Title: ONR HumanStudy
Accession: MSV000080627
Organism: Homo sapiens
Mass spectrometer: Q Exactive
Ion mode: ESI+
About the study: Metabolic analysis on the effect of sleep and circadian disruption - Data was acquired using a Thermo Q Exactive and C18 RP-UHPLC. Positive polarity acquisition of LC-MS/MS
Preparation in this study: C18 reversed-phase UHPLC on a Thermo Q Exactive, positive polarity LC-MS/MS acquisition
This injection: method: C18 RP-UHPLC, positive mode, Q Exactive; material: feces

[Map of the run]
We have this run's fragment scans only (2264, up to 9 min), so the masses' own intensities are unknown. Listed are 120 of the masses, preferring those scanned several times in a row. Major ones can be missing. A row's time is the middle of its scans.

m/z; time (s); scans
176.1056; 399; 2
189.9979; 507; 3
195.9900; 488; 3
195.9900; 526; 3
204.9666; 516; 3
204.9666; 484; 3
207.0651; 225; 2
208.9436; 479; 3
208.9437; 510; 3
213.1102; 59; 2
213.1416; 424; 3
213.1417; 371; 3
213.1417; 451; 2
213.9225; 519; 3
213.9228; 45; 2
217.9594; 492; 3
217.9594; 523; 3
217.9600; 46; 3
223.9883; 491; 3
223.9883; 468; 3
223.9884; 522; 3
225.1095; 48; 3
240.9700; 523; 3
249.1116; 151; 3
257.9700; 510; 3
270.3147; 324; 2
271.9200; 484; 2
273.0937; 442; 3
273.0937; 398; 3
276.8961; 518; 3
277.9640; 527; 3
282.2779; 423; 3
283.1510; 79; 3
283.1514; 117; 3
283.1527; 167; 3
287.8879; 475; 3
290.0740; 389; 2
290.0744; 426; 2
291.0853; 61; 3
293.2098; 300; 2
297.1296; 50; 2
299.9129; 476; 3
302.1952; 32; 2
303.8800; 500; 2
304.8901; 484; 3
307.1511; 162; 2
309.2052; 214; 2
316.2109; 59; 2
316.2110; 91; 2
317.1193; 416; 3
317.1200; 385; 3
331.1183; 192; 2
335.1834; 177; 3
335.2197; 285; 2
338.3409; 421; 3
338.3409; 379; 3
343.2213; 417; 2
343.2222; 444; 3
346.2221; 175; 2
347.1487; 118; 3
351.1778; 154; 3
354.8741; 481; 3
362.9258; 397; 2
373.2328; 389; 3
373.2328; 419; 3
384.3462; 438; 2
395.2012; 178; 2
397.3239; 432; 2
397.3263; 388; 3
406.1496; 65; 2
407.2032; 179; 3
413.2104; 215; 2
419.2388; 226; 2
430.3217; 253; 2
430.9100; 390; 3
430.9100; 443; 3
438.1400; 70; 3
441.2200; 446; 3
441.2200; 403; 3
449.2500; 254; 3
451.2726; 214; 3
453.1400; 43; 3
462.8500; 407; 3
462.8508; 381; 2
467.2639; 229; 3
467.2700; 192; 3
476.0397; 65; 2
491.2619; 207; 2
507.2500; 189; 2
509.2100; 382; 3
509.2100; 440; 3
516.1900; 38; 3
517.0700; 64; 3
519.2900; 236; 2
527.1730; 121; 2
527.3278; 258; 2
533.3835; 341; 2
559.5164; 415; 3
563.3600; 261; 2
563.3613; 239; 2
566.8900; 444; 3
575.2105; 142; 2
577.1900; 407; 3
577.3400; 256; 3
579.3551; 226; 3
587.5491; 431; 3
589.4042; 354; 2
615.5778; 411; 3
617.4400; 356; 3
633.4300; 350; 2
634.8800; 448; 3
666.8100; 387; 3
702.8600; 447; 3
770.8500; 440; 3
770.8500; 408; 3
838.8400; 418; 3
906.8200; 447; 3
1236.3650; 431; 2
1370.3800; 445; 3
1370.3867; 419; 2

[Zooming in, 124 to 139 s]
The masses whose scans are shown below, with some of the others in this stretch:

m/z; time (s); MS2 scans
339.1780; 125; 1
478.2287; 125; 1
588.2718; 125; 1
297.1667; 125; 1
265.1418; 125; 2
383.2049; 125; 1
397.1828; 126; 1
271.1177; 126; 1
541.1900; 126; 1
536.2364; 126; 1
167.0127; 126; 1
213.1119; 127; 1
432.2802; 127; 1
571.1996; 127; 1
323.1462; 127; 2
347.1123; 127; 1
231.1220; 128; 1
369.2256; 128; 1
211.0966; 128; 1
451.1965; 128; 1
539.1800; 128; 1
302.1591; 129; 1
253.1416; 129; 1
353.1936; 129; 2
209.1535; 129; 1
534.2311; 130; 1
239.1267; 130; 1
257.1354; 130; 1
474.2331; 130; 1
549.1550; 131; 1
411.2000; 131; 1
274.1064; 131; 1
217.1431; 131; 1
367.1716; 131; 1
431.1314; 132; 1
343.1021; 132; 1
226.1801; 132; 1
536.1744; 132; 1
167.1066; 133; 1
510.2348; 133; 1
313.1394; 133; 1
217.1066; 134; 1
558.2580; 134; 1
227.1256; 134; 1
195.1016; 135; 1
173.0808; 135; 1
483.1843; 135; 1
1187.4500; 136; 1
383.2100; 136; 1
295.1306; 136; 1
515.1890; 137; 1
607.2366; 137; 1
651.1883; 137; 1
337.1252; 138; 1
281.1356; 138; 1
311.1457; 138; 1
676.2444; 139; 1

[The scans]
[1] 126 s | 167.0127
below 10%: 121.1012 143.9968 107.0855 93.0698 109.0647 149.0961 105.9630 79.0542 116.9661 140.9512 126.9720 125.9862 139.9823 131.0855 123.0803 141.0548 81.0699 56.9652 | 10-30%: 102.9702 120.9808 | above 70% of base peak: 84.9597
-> Likely inorganic or metal-containing ion. Estimated probability 0.80.

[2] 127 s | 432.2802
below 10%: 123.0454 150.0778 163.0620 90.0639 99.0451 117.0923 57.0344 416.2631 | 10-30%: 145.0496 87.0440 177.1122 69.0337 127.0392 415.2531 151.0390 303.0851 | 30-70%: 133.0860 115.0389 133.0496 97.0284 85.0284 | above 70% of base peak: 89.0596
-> Tentatively Nonaethylene glycol, OCCOCCOCCOCCOCCOCCOCCOCCOCCO (C18H38O10, [M+NH4]+). Estimated probability 0.68. Likely class: Organooxygen compounds.
Chance of each structure for C18H38O10 [M+NH4]+:
Nonaethylene glycol, OCCOCCOCCOCCOCCOCCOCCOCCOCCO: 68%
other: 32%
Assigned peaks:
57.0344 = C3H5O+
69.0337 = C4H5O+
85.0284 = C4H5O2+
87.0440 = C4H7O2+
89.0596 = C4H9O2+
97.0284 = C5H5O2+
99.0451 = C5H7O2+
115.0389 = C5H7O3+
117.0923 = C6H13O2+
123.0454 = C7H7O2+
127.0392 = C6H7O3+
133.0496 = C5H9O4+
133.0860 = C6H13O3+
145.0496 = C6H9O4+
151.0390 = C8H7O3+
177.1122 = C8H17O4+
415.2531 = C18H39O10+ (loss of NH3)

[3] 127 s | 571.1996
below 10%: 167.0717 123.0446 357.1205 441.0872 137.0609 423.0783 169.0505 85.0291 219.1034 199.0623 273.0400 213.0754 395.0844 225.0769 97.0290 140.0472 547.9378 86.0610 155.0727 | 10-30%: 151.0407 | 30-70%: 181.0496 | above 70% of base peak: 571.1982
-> Tentative composition C26H35O14+. Estimated probability 0.54.
Assigned peaks:
85.0291 = C4H5O2+
97.0290 = C5H5O2+
123.0446 = C7H7O2+
137.0609 = C8H9O2+
167.0717 = C9H11O3+
169.0505 = C8H9O4+
181.0496 = C9H9O4+
213.0754 = C10H13O5+
219.1034 = C13H15O3+
225.0769 = C11H13O5+
273.0400 = C14H9O6+
357.1205 = C16H21O9+
395.0844 = C14H19O13+
423.0783 = C15H19O14+
571.1982 = precursor

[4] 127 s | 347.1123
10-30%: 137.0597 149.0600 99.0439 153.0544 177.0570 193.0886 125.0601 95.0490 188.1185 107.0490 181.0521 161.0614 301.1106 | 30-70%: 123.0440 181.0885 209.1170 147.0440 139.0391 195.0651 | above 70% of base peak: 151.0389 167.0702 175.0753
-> Ion C18H19O7+, likely [M+H]+ of C18H18O7; structure open. Estimated probability 0.71.
Assigned peaks:
95.0490 = C6H7O+
99.0439 = C5H7O2+
107.0490 = C7H7O+
123.0440 = C7H7O2+
125.0601 = C7H9O2+
137.0597 = C8H9O2+
139.0391 = C7H7O3+
147.0440 = C9H7O2+
149.0600 = C9H9O2+
151.0389 = C8H7O3+
153.0544 = C8H9O3+
167.0702 = C9H11O3+
175.0753 = C11H11O2+
195.0651 = C10H11O4+

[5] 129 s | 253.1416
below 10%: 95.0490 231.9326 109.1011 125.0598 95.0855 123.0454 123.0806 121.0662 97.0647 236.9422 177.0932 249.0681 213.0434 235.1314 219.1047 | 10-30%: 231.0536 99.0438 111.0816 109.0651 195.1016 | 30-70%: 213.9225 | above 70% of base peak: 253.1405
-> Tentative composition C14H21O4+. A better scan would help confirm this.

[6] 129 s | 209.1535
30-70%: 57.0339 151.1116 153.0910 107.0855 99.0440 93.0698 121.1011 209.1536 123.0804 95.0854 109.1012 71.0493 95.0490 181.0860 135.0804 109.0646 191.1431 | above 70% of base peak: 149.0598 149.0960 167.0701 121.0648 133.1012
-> The ion is C13H21O2+. Estimated probability 1.00.
Assigned peaks:
57.0339 = C3H5O+
71.0493 = C4H7O+
93.0698 = C7H9+
95.0490 = C6H7O+
95.0854 = C7H11+
99.0440 = C5H7O2+
107.0855 = C8H11+
109.0646 = C7H9O+
109.1012 = C8H13+
121.0648 = C8H9O+ (loss of C5H12O)
121.1011 = C9H13+ (loss of C4H8O2)
133.1012 = C10H13+ (loss of C3H8O2)
135.0804 = C9H11O+ (loss of C4H10O)
149.0960 = C10H13O+ (loss of C3H8O)
151.1116 = C10H15O+ (loss of C3H6O)
153.0910 = C9H13O2+ (loss of C4H8)
191.1431 = C13H19O+ (loss of H2O)
209.1536 = precursor

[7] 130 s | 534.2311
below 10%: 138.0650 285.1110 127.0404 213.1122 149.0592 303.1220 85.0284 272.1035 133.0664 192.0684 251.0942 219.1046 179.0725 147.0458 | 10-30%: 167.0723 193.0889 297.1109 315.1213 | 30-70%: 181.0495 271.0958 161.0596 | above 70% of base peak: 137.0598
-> Ion C27H36NO10+, likely [M+NH4]+ of C27H32O10; structure open. Estimated probability 0.76.
Chance of each structure for C27H32O10 [M+NH4]+:
COc1cc(C(O)C(CO)Oc2ccc(C(O)C(CO)c3ccc(O)c(OC)c3)cc2OC)ccc1O: 18%
other: 82%
Assigned peaks:
85.0284 = C4H5O2+
127.0404 = C6H7O3+
133.0664 = C9H9O+
137.0598 = C8H9O2+
149.0592 = C9H9O2+
161.0596 = C10H9O2+
181.0495 = C9H9O4+
213.1122 = C11H17O4+
271.0958 = C16H15O4+
285.1110 = C17H17O4+
297.1109 = C18H17O4+
303.1220 = C17H19O5+
315.1213 = C18H19O5+

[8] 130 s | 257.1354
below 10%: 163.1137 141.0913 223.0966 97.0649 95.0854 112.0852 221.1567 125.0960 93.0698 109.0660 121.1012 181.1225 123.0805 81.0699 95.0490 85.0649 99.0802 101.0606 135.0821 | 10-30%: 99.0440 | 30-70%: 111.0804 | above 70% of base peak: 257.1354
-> Ion C11H22NaO5+, likely [M+Na]+ of C11H22O5; structure open. This ion alone may not settle the call. Estimated probability 0.85.
Assigned peaks:
81.0699 = C6H9+
85.0649 = C5H9O+
93.0698 = C7H9+
95.0490 = C6H7O+
95.0854 = C7H11+
97.0649 = C6H9O+
99.0440 = C5H7O2+
99.0802 = C6H11O+
101.0606 = C5H9O2+
109.0660 = C7H9O+
111.0804 = C7H11O+
121.1012 = C9H13+
135.0821 = C9H11O+
141.0913 = C8H13O2+
181.1225 = C11H17O2+
257.1354 = precursor

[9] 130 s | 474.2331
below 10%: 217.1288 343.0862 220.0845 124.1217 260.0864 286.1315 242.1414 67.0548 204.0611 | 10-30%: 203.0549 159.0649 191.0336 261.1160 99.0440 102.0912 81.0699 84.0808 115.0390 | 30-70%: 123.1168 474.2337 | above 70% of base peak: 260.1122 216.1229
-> Tentative composition C22H36NO10+. Estimated probability 0.70.
Assigned peaks:
81.0699 = C6H9+
84.0808 = C5H10N+
99.0440 = C5H7O2+
102.0912 = C5H12NO+
115.0390 = C5H7O3+
123.1168 = C9H15+
159.0649 = C7H11O4+
191.0336 = C10H7O4+
203.0549 = C8H11O6+
216.1229 = C10H18NO4+
260.1122 = C11H18NO6+
474.2337 = precursor

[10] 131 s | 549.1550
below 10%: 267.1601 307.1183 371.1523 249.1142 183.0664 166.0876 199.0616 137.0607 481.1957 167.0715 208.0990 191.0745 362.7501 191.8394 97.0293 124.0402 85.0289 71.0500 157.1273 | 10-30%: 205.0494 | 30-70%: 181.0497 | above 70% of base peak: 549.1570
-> Tentative composition C24H30NaO13+. This ion alone may not settle the call. Estimated probability 0.60.
Assigned peaks:
71.0500 = C4H7O+
85.0289 = C4H5O2+
97.0293 = C5H5O2+
137.0607 = C8H9O2+
167.0715 = C9H11O3+
181.0497 = C9H9O4+
183.0664 = C9H11O4+
199.0616 = C9H11O5+
205.0494 = C11H9O4+
249.1142 = C14H17O4+
267.1601 = C15H23O4+
549.1570 = precursor

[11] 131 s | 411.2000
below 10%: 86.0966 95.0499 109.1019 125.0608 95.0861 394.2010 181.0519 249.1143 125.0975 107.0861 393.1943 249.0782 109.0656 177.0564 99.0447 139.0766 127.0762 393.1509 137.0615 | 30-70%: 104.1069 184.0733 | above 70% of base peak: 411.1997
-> By mass alone: 104.1069 C5H14NO+, 86.0966 C5H12N+.

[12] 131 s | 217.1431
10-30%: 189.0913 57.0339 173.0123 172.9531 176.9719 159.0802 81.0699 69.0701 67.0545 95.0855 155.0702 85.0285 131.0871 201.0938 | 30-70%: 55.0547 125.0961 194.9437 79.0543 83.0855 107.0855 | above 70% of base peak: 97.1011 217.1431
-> A weak lead: MG 8:0;O, C11H22O5, [M+H-H2O]+. Estimated probability 0.74.
Assigned peaks:
55.0547 = C4H7+
57.0339 = C3H5O+
67.0545 = C5H7+
69.0701 = C5H9+
79.0543 = C6H7+
81.0699 = C6H9+
83.0855 = C6H11+
85.0285 = C4H5O2+
95.0855 = C7H11+
97.1011 = C7H13+
107.0855 = C8H11+
131.0871 = C10H11+
155.0702 = C8H11O3+
217.1431 = precursor

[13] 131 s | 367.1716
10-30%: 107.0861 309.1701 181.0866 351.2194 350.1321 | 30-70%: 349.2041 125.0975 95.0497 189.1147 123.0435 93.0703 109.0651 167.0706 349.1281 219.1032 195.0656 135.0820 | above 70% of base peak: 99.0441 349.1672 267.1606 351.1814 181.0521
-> Formula candidates: C19H27O7+ 0.12. By mass alone: 107.0861 C8H11+, 93.0703 C7H9+.

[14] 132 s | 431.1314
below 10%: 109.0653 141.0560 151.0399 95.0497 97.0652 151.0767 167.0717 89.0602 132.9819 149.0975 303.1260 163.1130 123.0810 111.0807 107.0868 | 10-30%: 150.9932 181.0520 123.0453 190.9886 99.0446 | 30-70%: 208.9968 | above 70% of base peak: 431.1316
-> By mass alone: 107.0868 C8H11+, 89.0602 C4H9O2+.

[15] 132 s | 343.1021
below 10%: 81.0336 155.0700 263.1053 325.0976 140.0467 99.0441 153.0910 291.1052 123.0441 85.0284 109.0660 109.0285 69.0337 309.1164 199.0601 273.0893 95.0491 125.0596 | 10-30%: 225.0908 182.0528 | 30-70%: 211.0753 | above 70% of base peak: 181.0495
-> [M+H-H2O]+ of C15H20O10; a weak lead is COc1cc(C(=O)OCC2OC(O)C(O)C(O)C2O)cc(OC)c1O or something close to it. Estimated probability 0.51.
Chance of each structure for C15H20O10 [M+H-H2O]+:
COc1cc(C(=O)OCC2OC(O)C(O)C(O)C2O)cc(OC)c1O: 24%
Benzoic acid + 1O, 2MeO, O-Hex, COc1cc(C(=O)OC2OC(CO)C(O)C(O)C2O)cc(OC)c1O: 6%
other: 70%
Assigned peaks:
81.0336 = C5H5O+
85.0284 = C4H5O2+
99.0441 = C5H7O2+
123.0441 = C7H7O2+
153.0910 = C9H13O2+
155.0700 = C8H11O3+
181.0495 = C9H9O4+
211.0753 = C14H11O2+

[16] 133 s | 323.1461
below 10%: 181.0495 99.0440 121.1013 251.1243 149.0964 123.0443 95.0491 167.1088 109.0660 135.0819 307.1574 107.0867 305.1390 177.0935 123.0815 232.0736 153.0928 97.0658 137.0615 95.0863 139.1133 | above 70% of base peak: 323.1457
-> Tentative composition C15H24NaO6+. A better scan would help confirm this. Estimated probability 0.75.
Assigned peaks:
95.0491 = C6H7O+
95.0863 = C7H11+
97.0658 = C6H9O+
99.0440 = C5H7O2+
107.0867 = C8H11+
109.0660 = C7H9O+
121.1013 = C9H13+
123.0443 = C7H7O2+
135.0819 = C9H11O+
139.1133 = C9H15O+
149.0964 = C10H13O+
181.0495 = C9H9O4+
251.1243 = C12H20NaO4+ (loss of C3H4O2)
305.1390 = C15H22NaO5+ (loss of H2O)
323.1457 = precursor

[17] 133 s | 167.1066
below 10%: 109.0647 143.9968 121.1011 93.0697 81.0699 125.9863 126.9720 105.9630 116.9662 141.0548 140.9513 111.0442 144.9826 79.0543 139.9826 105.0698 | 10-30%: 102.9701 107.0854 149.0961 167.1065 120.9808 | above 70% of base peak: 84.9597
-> Ion C10H15O2+, likely [M+H]+ of C10H14O2; structure open. Much of the strong signal is not assigned to this ion.

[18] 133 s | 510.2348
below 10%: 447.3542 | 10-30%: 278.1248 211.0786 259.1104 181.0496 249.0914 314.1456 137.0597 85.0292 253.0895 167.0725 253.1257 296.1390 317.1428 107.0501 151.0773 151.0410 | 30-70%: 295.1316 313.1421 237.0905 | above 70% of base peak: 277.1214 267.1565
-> Ion C25H36NO10+, likely [M+NH4]+ of C25H32O10; structure open. A better scan would help confirm this. Estimated probability 0.88.
Assigned peaks:
85.0292 = C4H5O2+
107.0501 = C7H7O+
137.0597 = C8H9O2+
181.0496 = C9H9O4+
237.0905 = C16H13O2+
249.0914 = C17H13O2+
253.0895 = C9H17O8+
253.1257 = C10H21O7+
259.1104 = C19H15O+
267.1565 = C15H23O4+
277.1214 = C19H17O2+
313.1421 = C19H21O4+
317.1428 = C11H25O10+

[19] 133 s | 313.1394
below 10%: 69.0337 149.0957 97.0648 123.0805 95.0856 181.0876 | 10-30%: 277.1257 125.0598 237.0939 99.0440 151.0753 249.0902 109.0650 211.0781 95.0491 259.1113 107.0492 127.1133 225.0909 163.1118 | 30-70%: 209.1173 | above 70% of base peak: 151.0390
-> Formula candidates: C12H26O7P+ 0.08. By mass alone: 127.1133 C8H15O+.

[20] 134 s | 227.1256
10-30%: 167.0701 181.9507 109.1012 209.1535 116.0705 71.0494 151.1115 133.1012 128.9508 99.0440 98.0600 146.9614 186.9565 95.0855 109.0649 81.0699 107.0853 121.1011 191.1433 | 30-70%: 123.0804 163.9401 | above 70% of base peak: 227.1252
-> Ion C12H19O4+, likely [M+H]+ of C12H18O4; structure open. Estimated probability 0.87.
Assigned peaks:
71.0494 = C4H7O+
81.0699 = C6H9+
95.0855 = C7H11+
99.0440 = C5H7O2+
107.0853 = C8H11+
109.0649 = C7H9O+
109.1012 = C8H13+
121.1011 = C9H13+
133.1012 = C10H13+ (loss of C2H6O4)
151.1115 = C10H15O+ (loss of C2H4O3)
167.0701 = C9H11O3+ (loss of C3H8O)
227.1252 = precursor

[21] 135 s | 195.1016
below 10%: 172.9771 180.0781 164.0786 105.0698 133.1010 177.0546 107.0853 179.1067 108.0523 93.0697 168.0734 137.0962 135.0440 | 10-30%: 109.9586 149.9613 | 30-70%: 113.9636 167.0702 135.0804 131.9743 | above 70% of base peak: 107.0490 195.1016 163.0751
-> Ion C11H15O3+, likely [M+H]+ of C11H14O3; structure open. Estimated probability 0.81.
Assigned peaks:
93.0697 = C7H9+
105.0698 = C8H9+ (loss of C3H6O3)
107.0490 = C7H7O+ (loss of C4H8O2)
107.0853 = C8H11+ (loss of C3H4O3)
133.1010 = C10H13+ (loss of CH2O3)
135.0440 = C8H7O2+ (loss of C3H8O)
135.0804 = C9H11O+ (loss of C2H4O2)
137.0962 = C9H13O+ (loss of C2H2O2)
163.0751 = C10H11O2+ (loss of CH4O)
167.0702 = C9H11O3+ (loss of C2H4)
195.1016 = precursor

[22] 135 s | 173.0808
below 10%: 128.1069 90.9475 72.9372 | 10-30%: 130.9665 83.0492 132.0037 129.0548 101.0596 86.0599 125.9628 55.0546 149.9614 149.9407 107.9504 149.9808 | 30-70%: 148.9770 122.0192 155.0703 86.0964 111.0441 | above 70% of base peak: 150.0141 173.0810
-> Mass differences fit H2O to 155.0703. By mass alone: 55.0546 C4H7+.

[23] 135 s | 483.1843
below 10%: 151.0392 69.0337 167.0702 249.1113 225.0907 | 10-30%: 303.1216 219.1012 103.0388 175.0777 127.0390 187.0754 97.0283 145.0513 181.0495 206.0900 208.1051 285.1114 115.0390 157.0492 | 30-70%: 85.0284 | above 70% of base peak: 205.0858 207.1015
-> Mass differences fit C6H12O6 to 303.1216. By mass alone: 103.0388 C4H7O3+.

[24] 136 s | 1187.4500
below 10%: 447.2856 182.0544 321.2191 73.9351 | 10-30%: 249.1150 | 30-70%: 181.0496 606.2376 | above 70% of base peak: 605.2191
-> The ion is C56H76NaO26+. This ion alone may not settle the call. Much of the strong signal is not assigned to this ion.

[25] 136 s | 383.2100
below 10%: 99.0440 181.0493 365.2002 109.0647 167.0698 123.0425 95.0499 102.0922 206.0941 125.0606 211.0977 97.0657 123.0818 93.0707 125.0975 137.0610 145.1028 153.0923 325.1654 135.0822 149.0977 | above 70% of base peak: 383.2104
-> Mass differences fit H2O to 365.2002. By mass alone: 93.0707 C7H9+.

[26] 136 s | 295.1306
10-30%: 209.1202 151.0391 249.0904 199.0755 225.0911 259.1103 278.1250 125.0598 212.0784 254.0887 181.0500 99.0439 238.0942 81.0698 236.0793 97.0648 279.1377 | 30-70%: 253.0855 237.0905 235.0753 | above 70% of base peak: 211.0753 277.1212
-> Ion C19H19O3+, likely [M+H]+ of C19H18O3; structure open. Estimated probability 0.89.
Chance of each structure for C19H18O3 [M+H]+:
O=C1C=CCCc2ccc(O)c(c2)-c2cc(ccc2O)CC1: 9%
O=C1C=CCCCc2ccc(O)c(c2)-c2cc(ccc2O)C1: 7%
O=C1C=CCc2ccc(O)c(c2)-c2cc(ccc2O)CCC1: 4%
other: 80%
Assigned peaks:
81.0698 = C6H9+
97.0648 = C6H9O+
99.0439 = C5H7O2+
125.0598 = C7H9O2+
151.0391 = C8H7O3+
199.0755 = C13H11O2+ (loss of C6H8O)
211.0753 = C14H11O2+ (loss of C5H8O)
225.0911 = C15H13O2+ (loss of C4H6O)
235.0753 = C16H11O2+ (loss of C3H8O)
237.0905 = C16H13O2+ (loss of C3H6O)
249.0904 = C17H13O2+ (loss of C2H6O)
253.0855 = C16H13O3+ (loss of C3H6)
259.1103 = C19H15O+ (loss of 2 H2O)
277.1212 = C19H17O2+ (loss of H2O)

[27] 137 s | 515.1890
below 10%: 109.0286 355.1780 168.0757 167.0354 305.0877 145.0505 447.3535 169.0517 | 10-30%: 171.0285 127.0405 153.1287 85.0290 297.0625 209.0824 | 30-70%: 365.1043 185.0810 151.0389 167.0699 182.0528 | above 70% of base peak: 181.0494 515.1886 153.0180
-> Appears at about the same time as scan 18, and together they fit one molecule, C25H32O10, as [M+NH4]+ there and [M+Na]+ here. So this ion is probably C25H32NaO10+.
Assigned peaks:
85.0290 = C4H5O2+
109.0286 = C6H5O2+
127.0405 = C6H7O3+
145.0505 = C6H9O4+
151.0389 = C8H7O3+
153.0180 = C7H5O4+
153.1287 = C10H17O+
167.0354 = C8H7O4+
167.0699 = C9H11O3+
171.0285 = C7H7O5+
181.0494 = C9H9O4+
185.0810 = C9H13O4+
209.0824 = C11H13O4+
297.0625 = C13H13O8+
305.0877 = C12H17O9+
355.1780 = C18H27O7+
515.1886 = precursor

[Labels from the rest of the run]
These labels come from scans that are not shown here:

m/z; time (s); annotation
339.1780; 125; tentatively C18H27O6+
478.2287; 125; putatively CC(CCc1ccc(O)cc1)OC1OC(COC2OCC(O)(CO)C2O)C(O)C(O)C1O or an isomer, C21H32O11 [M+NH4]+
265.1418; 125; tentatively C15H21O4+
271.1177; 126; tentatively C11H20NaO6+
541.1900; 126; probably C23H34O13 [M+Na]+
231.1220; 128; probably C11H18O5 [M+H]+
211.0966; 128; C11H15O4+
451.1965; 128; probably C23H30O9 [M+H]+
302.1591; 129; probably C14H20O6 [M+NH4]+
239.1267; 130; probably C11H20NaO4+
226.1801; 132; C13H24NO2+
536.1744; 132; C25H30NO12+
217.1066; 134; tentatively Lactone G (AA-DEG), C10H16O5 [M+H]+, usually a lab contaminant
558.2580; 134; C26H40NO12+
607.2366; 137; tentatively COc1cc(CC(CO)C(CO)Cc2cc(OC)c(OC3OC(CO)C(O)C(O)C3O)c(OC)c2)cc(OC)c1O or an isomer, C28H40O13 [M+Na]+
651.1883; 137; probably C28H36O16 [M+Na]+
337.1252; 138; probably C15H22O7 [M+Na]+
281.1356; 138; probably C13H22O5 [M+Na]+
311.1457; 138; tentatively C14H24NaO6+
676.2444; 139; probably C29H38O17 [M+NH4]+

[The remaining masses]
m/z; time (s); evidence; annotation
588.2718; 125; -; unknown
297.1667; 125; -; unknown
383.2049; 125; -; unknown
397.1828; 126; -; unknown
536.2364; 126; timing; probably [M+NH4]+ of the molecule that gives 541.1900 (C23H34O13)
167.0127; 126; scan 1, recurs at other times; probably an inorganic or metal-containing ion (perhaps background, or a peak's tail)
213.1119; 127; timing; probably [M+H-H2O]+ of the molecule that gives 231.1220 (C11H18O5)
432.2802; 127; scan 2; tentatively Nonaethylene glycol, C18H38O10 [M+NH4]+, usually a lab contaminant
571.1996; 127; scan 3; tentatively C26H35O14+
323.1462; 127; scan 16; tentatively C15H24NaO6+
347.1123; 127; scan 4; probably C18H18O7 [M+H]+
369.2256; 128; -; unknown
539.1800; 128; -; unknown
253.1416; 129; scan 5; tentatively C14H21O4+
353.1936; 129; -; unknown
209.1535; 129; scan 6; C13H21O2+
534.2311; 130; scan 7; probably C27H32O10 [M+NH4]+
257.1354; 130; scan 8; probably C11H22O5 [M+Na]+
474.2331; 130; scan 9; tentatively C22H36NO10+
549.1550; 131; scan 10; tentatively C24H30NaO13+
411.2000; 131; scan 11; unknown
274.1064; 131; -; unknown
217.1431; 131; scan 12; tentatively MG 8:0;O, C11H22O5 [M+H-H2O]+
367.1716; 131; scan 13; unknown
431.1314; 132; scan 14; unknown
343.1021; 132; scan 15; tentatively COc1cc(C(=O)OCC2OC(O)C(O)C(O)C2O)cc(OC)c1O or an isomer, C15H20O10 [M+H-H2O]+
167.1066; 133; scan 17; probably C10H14O2 [M+H]+ (the spectrum may be mixed)
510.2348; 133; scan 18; probably C25H32O10 [M+NH4]+
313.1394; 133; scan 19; unknown
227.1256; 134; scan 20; probably C12H18O4 [M+H]+
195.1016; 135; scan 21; probably C11H14O3 [M+H]+
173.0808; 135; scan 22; unknown
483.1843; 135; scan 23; unknown
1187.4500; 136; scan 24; probably C56H76NaO26+ (the spectrum may be mixed)
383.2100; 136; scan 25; unknown
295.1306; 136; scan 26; probably C19H18O3 [M+H]+
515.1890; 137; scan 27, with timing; probably [M+Na]+ of the molecule that gives 510.2348 (C25H32O10)

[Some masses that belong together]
- At 126 s, 2 masses probably come from one molecule, C23H34O13: 541.1900 [M+Na]+ and 536.2364 [M+NH4]+.
- At 128 s, 2 masses probably come from one molecule, C11H18O5: 231.1220 [M+H]+ and 213.1119 [M+H-H2O]+.
- At 133 s, 2 masses probably come from one molecule, C25H32O10: 510.2348 [M+NH4]+ and 515.1890 [M+Na]+.